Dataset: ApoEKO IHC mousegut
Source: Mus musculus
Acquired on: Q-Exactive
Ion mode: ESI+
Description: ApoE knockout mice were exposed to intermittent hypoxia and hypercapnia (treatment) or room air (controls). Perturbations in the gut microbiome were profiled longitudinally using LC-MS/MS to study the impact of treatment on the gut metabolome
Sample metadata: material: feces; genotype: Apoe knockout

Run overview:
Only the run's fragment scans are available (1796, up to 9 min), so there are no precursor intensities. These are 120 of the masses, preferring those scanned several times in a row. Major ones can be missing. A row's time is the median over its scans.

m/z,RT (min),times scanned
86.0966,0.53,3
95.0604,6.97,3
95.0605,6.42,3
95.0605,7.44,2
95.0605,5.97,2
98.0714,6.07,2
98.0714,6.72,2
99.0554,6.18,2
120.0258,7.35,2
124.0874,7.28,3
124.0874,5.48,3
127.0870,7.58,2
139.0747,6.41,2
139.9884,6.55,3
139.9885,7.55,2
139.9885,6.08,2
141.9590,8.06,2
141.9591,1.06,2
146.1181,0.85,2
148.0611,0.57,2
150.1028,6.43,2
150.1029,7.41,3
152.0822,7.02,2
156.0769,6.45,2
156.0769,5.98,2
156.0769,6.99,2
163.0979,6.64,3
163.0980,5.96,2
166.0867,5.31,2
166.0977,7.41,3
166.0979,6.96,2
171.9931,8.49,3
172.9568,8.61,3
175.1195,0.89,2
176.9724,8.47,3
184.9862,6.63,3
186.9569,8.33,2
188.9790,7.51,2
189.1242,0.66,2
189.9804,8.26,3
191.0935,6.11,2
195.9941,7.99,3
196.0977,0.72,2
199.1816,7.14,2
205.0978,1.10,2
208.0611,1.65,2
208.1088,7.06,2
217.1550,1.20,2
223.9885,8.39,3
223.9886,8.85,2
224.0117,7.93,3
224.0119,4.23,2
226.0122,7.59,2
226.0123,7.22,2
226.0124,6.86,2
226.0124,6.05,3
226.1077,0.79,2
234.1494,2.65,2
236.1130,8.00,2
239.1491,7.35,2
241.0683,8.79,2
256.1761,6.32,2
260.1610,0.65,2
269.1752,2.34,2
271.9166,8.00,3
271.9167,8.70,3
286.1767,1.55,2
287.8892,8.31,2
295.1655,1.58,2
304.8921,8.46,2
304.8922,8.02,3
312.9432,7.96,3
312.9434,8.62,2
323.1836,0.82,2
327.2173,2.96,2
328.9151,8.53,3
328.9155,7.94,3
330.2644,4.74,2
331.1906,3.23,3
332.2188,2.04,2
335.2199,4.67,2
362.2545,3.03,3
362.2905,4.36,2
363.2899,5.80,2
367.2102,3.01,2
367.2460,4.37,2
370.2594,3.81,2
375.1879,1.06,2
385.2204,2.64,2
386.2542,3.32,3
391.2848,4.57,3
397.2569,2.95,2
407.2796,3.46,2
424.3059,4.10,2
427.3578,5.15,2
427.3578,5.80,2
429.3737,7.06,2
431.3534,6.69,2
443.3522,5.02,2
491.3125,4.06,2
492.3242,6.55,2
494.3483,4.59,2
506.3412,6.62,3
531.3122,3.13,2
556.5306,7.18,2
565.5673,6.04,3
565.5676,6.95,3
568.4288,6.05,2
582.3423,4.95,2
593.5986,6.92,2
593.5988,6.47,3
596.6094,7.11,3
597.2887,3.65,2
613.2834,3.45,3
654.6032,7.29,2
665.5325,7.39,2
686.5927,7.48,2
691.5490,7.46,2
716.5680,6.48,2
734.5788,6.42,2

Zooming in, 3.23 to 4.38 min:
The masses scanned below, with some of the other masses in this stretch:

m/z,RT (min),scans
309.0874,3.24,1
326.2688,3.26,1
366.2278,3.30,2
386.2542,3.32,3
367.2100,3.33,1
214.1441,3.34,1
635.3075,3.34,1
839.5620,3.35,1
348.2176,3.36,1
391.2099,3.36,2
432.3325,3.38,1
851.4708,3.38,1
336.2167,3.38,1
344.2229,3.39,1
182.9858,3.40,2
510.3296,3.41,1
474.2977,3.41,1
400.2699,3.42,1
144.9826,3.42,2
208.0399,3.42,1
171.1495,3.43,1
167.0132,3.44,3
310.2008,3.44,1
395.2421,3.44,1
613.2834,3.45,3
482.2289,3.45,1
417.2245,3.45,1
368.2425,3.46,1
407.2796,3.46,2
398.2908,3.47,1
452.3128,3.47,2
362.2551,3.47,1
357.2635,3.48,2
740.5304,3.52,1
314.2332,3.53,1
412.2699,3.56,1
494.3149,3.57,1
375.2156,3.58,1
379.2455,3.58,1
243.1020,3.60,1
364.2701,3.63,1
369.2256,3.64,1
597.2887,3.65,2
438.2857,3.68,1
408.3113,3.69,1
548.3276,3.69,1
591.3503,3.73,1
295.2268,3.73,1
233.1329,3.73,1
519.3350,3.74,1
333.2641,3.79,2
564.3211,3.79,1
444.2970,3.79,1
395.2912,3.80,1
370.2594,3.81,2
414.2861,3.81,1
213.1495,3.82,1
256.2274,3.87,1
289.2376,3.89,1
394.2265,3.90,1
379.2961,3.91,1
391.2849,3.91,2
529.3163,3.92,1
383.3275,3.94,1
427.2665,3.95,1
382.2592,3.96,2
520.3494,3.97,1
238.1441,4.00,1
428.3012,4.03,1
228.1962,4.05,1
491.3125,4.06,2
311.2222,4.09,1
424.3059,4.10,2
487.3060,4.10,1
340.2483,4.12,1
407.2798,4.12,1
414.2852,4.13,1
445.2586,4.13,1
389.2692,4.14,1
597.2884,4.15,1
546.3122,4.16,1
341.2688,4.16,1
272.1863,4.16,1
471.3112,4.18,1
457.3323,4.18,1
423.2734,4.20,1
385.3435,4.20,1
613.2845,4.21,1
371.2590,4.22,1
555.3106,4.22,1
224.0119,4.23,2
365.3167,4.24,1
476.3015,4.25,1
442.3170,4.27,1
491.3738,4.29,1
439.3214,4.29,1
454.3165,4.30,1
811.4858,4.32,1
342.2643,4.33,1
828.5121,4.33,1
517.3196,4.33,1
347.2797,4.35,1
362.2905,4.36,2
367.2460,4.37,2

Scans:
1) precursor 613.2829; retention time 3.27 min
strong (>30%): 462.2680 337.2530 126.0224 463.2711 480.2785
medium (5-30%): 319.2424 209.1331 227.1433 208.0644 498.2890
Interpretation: Ion formula C26H49N2O10S2+; adduct and structure open. Class: Steroids and steroid derivatives.

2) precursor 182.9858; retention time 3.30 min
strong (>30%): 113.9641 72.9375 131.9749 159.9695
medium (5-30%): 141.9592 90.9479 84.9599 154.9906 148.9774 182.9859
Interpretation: Likely inorganic or metal-containing ion.

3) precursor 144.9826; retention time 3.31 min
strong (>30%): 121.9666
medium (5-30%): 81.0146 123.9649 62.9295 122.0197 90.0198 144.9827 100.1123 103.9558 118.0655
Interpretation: Likely inorganic or metal-containing ion. This scan alone may not settle the call.

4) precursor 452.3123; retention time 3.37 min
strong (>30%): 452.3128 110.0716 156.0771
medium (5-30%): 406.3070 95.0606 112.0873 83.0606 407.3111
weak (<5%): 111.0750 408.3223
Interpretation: Ion C24H42N3O5+, likely [M+H]+ of C24H41N3O5; structure open. Class: Carboxylic acids and derivatives.
Possible structures for C24H41N3O5 [M+H]+ (probability): O=C(O)CCCCCCCCCCCCCCCCC(=O)NC(Cc1cnc[nH]1)C(=O)O (in silico): 9%; O=C(CCCCCCCC1OC1CCCCCCCCO)NC(Cc1cnc[nH]1)C(=O)O (in silico): 5%; other: 86%

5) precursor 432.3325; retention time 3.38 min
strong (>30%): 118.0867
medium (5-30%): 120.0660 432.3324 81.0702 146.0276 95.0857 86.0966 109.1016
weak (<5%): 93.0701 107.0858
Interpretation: Ion formula probably C23H46NO6+. This spectrum alone may not be enough to confirm it.

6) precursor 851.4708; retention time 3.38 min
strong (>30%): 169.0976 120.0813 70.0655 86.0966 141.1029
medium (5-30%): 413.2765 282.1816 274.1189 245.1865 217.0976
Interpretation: Ion formula C43H63N8O10+; adduct and structure open.

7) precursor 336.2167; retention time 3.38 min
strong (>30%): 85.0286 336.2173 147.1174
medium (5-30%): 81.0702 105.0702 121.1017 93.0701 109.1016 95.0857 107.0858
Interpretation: Ion formula C19H30NO4+; adduct and structure open.

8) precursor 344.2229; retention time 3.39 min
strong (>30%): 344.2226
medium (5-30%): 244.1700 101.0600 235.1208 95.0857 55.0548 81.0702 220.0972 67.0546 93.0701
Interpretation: Formula only (level 4): C21H29NO3, [M+H]+.

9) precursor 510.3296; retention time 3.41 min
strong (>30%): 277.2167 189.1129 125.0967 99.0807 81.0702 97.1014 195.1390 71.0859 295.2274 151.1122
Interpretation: Ion C24H48NO10+, likely [M+NH4]+ of C24H44O10; structure open.

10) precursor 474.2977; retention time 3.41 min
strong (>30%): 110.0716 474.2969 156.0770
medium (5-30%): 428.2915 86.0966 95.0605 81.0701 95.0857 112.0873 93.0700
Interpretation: Ion formula C26H40N3O5+; adduct and structure open.

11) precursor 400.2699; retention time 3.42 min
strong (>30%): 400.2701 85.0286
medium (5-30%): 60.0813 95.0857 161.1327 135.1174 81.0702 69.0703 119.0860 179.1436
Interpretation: Level 3: CAR 14:2;O2 | C21H37NO6 | [M+H]+. The places of the oxygens and of any double bond are not determined.

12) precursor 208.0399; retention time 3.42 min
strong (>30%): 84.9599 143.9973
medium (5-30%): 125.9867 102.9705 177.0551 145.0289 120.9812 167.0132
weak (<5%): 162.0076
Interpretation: Likely calcium adduct ion: CaC7H10N3O2+.

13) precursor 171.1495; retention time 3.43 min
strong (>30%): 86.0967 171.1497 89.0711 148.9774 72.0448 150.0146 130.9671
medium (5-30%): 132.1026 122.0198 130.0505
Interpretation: Ion formula probably C9H19N2O+. This scan alone may not settle the call.

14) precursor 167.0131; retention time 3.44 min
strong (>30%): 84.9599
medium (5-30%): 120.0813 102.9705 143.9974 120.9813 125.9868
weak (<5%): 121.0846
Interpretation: Likely calcium adduct ion: CaC5H7N2O2+.

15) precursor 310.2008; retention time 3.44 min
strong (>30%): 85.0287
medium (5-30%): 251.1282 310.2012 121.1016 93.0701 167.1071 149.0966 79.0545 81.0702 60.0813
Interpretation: Level 3: CAR 10:3 | C17H27NO4 | [M+H]+.

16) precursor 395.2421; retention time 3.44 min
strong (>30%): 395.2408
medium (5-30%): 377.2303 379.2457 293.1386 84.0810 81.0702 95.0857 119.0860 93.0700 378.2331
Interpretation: By mass alone: 119.0860 C9H11+, 95.0857 C7H11+, 93.0700 C7H9+, 84.0810 C5H10N+, 81.0702 C6H9+. Often a marker: 84.0810 (lysine or pipecolate immonium); isomers are possible. No confident formula. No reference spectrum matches.

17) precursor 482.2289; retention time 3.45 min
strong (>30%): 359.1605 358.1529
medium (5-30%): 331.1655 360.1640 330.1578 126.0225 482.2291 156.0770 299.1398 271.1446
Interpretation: By mass alone: 156.0770 C6H10N3O2+. Candidate ion formulas, none certain: C26H32N3O6+, score 0.48. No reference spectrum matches.

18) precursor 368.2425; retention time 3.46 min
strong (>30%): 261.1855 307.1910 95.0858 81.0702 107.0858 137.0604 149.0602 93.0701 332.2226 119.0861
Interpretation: Precursor loses 2 H2O to 332.2226. Ion formula probably C20H34NO5+. This scan alone may not settle the call.

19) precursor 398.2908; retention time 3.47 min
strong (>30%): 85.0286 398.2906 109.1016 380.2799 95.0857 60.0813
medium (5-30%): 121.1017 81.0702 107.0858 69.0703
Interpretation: Level 3: CAR 15:2;O | C22H39NO5 | [M+H]+.

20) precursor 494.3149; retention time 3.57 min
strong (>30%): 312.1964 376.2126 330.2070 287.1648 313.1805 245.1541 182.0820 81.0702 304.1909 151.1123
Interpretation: By mass alone: 151.1123 C10H15O+, 81.0702 C6H9+. No confident formula. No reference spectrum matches.

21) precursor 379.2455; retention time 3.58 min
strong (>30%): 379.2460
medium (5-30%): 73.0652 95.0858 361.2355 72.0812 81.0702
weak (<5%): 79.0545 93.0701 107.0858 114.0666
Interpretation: Precursor loses H2O to 361.2355. By mass alone: 95.0858 C7H11+, 81.0702 C6H9+, 79.0545 C6H7+, 73.0652 C4H9O+, 72.0812 C4H10N+. Candidate ion formulas, none certain: C18H31N6O3+, score 0.79; C17H35N2O7+, score 0.13. The first would be C18H30N6O3 as [M+H]+. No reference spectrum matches.

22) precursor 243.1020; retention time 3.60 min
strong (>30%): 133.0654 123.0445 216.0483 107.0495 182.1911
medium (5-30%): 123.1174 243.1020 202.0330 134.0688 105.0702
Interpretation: [M+H]+ of C15H14O3, probably Equol, Oc1ccc(C2COc3cc(O)ccc3C2)cc1. Class: Isoflavonoids.
Possible structures for C15H14O3 [M+H]+ (probability): Equol, Oc1ccc(C2COc3cc(O)ccc3C2)cc1: 78%; 7,4'-Dihydroxyflavan, Oc1ccc(C2CCc3ccc(O)cc3O2)cc1: 7%; 3-(3-hydroxyphenyl)-3,4-dihydro-2H-1-benzopyran-7-ol, Oc1cccc(C2COc3cc(O)ccc3C2)c1: 4%; other: 11%

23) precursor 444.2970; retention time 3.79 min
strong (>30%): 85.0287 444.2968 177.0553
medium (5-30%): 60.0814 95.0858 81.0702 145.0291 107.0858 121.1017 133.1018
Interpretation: Ion formula probably C23H42NO7+.

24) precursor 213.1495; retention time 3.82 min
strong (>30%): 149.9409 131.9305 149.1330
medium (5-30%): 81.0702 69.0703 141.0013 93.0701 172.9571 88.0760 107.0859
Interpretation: Precursor loses CH2O2 + H2O to 149.1330. Ion formula C12H21O3+; adduct and structure open. Much of the strong signal is not assigned to this ion.

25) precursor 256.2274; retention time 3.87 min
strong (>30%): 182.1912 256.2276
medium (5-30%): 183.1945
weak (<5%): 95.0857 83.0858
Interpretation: Ion C15H30NO2+, likely [M+H]+ of C15H29NO2; structure open.

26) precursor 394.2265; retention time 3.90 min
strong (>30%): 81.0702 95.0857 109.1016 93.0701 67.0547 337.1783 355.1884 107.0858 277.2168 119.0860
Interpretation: By mass alone: 109.1016 C8H13+, 95.0857 C7H11+, 93.0701 C7H9+, 81.0702 C6H9+, 67.0547 C5H7+. Candidate ion formulas, none certain: C18H36NO6S+, score 0.20. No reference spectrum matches.

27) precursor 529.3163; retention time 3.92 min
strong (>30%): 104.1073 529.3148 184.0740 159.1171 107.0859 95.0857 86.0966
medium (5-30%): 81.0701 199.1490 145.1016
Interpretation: By mass alone: 159.1171 C12H15+, 107.0859 C8H11+, 104.1073 C5H14NO+, 95.0857 C7H11+, 86.0966 C5H12N+. Often a marker: 104.1073 (choline); isomers are possible. No confident formula. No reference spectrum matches.

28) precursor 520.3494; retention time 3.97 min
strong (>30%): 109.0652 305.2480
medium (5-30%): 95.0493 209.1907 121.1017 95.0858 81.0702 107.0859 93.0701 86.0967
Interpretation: By mass alone: 121.1017 C9H13+, 109.0652 C7H9O+, 95.0858 C7H11+, 95.0493 C6H7O+, 81.0702 C6H9+. No confident formula. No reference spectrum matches.

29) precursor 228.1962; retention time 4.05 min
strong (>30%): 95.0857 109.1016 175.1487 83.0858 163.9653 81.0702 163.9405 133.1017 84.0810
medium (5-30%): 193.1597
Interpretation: Precursor loses H2O + NH3 to 193.1597. Ion C13H26NO2+, likely [M+H]+ of C13H25NO2; structure open.

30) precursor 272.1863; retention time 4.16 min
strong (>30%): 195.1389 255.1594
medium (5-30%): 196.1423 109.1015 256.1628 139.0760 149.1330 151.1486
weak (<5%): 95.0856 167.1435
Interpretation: Ion formula C14H26NO4+; adduct and structure open.

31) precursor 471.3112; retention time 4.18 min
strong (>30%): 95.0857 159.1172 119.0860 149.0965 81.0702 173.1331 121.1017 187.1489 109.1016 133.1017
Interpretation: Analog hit: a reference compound | CC1(C(=O)O)CCC2(C)CCC3(C)C(=C2C1)CC(=O)C1C2(C)CCC(=O)C(C)(C)C2CCC13C | [M+H]+ | delta +1.9793 | +O -CH2. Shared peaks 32, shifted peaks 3. So [M+H]+ of C29H42O5. The scaffold is a hypothesis.

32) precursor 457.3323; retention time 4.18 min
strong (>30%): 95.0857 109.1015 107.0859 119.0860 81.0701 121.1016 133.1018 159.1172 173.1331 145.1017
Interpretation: Formula only (level 4): ion C29H45O4+; adduct uncertain.

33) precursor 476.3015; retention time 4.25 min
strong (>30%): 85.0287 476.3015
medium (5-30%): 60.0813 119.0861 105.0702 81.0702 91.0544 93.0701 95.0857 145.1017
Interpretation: A weak lead: CAR 20:6;O2, C27H41NO6, [M+H]+.

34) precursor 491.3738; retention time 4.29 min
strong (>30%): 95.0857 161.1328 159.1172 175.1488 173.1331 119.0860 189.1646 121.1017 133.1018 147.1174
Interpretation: Ion formula C30H51O5+; adduct and structure open. Class: Prenol lipids.

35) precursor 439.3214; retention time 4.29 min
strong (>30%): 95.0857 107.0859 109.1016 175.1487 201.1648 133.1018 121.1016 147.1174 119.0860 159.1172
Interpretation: Ion formula C29H43O3+; adduct and structure open.

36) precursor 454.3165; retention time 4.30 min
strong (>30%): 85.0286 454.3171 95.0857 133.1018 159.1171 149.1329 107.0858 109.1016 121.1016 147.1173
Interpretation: Lipid: CAR 18:3;O2 (C25H43NO6, [M+H]+).

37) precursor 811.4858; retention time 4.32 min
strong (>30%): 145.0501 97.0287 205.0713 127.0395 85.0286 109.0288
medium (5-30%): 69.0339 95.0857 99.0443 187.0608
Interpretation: Ion C43H71O14+, likely [M+H]+ of C43H70O14; structure open. Class: Prenol lipids.

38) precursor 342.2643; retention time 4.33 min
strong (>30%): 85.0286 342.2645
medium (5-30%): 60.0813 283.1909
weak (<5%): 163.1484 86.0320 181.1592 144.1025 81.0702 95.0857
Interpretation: CAR 12:1, C19H35NO4, [M+H]+; acylcarnitine by its class-specific fragments. Double-bond position and branching are not determined.

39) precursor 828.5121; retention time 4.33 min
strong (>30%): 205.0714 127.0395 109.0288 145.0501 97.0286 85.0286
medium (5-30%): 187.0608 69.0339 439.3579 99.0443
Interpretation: Comes out with scan 37, and the two masses fit one molecule, C43H70O14, as [M+H]+ there and [M+NH4]+ here. So this ion is probably C43H74NO14+.

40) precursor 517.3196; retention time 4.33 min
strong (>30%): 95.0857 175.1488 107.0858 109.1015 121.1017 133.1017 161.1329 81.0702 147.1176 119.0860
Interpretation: Ion C30H45O7+, likely [M+H]+ of C30H44O7; structure open. Class: Prenol lipids.

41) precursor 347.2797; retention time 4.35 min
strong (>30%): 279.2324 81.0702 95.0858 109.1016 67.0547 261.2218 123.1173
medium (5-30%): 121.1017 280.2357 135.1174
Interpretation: Ion C19H39O5+, likely [M+H]+ of C19H38O5; structure open. Class: Fatty Acyls.
Possible structures for C19H38O5 [M+H]+ (probability): methyl 9,10,18-trihydroxyoctadecanoate, COC(=O)CCCCCCCC(O)C(O)CCCCCCCCO: 4%; 9,18-dihydroxy-10-methoxyoctadecanoic acid, COC(CCCCCCCCO)C(O)CCCCCCCC(=O)O: 4%; 10,18-dihydroxy-9-methoxyoctadecanoic acid, COC(CCCCCCCC(=O)O)C(O)CCCCCCCCO: 4%; other: 88%

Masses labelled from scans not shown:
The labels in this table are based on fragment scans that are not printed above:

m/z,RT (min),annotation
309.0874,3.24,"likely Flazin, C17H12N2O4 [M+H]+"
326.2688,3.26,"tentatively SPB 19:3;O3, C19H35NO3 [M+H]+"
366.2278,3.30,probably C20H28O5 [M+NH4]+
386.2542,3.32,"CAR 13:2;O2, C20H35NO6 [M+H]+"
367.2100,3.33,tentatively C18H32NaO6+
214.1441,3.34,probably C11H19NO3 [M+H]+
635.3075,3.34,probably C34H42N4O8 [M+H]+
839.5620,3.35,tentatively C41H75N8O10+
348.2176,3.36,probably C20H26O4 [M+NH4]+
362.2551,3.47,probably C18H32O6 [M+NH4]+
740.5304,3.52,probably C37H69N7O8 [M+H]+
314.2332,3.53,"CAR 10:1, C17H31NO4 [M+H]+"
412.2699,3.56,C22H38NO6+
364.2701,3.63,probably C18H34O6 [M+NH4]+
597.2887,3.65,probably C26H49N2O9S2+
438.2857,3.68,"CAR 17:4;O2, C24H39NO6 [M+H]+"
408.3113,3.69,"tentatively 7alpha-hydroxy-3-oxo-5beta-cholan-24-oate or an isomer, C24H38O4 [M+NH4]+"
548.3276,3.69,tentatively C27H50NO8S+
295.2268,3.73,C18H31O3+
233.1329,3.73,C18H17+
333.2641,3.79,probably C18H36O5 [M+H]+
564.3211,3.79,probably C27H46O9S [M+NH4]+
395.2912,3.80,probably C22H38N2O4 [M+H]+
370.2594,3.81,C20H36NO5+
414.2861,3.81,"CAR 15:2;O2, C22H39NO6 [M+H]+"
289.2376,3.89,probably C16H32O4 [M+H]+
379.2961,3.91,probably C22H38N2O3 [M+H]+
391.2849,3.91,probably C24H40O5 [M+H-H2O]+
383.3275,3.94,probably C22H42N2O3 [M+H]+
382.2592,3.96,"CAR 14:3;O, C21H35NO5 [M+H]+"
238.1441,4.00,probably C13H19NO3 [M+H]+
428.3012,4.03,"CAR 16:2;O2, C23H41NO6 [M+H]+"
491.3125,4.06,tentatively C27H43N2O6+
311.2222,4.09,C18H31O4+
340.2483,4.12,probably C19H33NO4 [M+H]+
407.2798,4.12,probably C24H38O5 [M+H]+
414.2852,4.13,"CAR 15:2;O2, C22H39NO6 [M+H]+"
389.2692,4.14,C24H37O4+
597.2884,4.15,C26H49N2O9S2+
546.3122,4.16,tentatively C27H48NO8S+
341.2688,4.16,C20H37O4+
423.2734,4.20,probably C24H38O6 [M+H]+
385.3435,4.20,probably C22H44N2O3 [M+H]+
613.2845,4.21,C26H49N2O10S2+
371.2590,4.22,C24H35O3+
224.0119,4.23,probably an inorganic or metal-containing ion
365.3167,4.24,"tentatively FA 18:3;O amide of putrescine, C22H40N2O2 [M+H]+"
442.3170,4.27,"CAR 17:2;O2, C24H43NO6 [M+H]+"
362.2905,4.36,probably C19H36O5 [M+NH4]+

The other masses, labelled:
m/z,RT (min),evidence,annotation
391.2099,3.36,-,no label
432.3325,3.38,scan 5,tentatively C23H46NO6+
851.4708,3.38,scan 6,C43H63N8O10+
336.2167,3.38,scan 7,C19H30NO4+
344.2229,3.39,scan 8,probably C21H29NO3 [M+H]+
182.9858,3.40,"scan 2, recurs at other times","probably an inorganic or metal-containing ion (perhaps background, or a peak's tail)"
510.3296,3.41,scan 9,probably C24H44O10 [M+NH4]+
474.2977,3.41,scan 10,C26H40N3O5+
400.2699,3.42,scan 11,"CAR 14:2;O2, C21H37NO6 [M+H]+"
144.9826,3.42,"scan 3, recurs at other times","probably an inorganic or metal-containing ion (perhaps background, or a peak's tail)"
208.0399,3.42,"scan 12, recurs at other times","probably a calcium adduct ion (perhaps background, or a peak's tail)"
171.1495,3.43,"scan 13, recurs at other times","tentatively C9H19N2O+ (perhaps background, or a peak's tail)"
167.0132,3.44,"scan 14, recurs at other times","probably a calcium adduct ion (perhaps background, or a peak's tail)"
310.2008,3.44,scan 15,"CAR 10:3, C17H27NO4 [M+H]+"
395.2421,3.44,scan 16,no label
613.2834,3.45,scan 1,C26H49N2O10S2+
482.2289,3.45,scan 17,no label
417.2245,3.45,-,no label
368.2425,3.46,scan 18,tentatively C20H34NO5+
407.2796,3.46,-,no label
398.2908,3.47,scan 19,"CAR 15:2;O, C22H39NO5 [M+H]+"
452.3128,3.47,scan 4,probably C24H41N3O5 [M+H]+
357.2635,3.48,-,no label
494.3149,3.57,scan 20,no label
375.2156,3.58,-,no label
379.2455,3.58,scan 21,no label
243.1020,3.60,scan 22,"likely Equol, C15H14O3 [M+H]+"
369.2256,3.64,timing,probably [M+Na]+ of the molecule that gives 364.2701 (C18H34O6)
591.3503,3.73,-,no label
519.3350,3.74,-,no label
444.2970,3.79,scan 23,tentatively C23H42NO7+
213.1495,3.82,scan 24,probably C12H21O3+ (the spectrum may be mixed)
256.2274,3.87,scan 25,probably C15H29NO2 [M+H]+
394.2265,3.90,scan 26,no label
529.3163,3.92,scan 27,no label
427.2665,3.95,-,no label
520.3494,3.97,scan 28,no label
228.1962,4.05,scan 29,probably C13H25NO2 [M+H]+
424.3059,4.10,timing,probably [M+NH4]+ of the molecule that gives 407.2798 (C24H38O5)
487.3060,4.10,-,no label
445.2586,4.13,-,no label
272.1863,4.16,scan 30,C14H26NO4+
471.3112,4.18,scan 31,probably C29H42O5 [M+H]+
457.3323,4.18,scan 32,C29H45O4+
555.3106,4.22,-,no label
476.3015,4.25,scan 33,"tentatively CAR 20:6;O2, C27H41NO6 [M+H]+"
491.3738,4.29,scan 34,C30H51O5+
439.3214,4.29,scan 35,C29H43O3+
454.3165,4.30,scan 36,"CAR 18:3;O2, C25H43NO6 [M+H]+"
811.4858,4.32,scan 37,probably C43H70O14 [M+H]+
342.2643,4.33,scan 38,"CAR 12:1, C19H35NO4 [M+H]+"
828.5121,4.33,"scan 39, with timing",probably [M+NH4]+ of the molecule that gives 811.4858 (C43H70O14)
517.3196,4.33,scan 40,probably C30H44O7 [M+H]+
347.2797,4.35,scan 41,probably C19H38O5 [M+H]+
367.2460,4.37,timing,probably [M+Na]+ of the molecule that gives 362.2905 (C19H36O5)

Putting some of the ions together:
- At 3.63 min, 2 masses probably come from one molecule, C18H34O6: 364.2701 [M+NH4]+ and 369.2256 [M+Na]+.
- At 4.12 min, 2 masses probably come from one molecule, C24H38O5: 407.2798 [M+H]+ and 424.3059 [M+NH4]+.
- At 4.32 min, 2 masses probably come from one molecule, C43H70O14: 811.4858 [M+H]+ and 828.5121 [M+NH4]+.
- At 4.36 min, 2 masses probably come from one molecule, C19H36O5: 362.2905 [M+NH4]+ and 367.2460 [M+Na]+.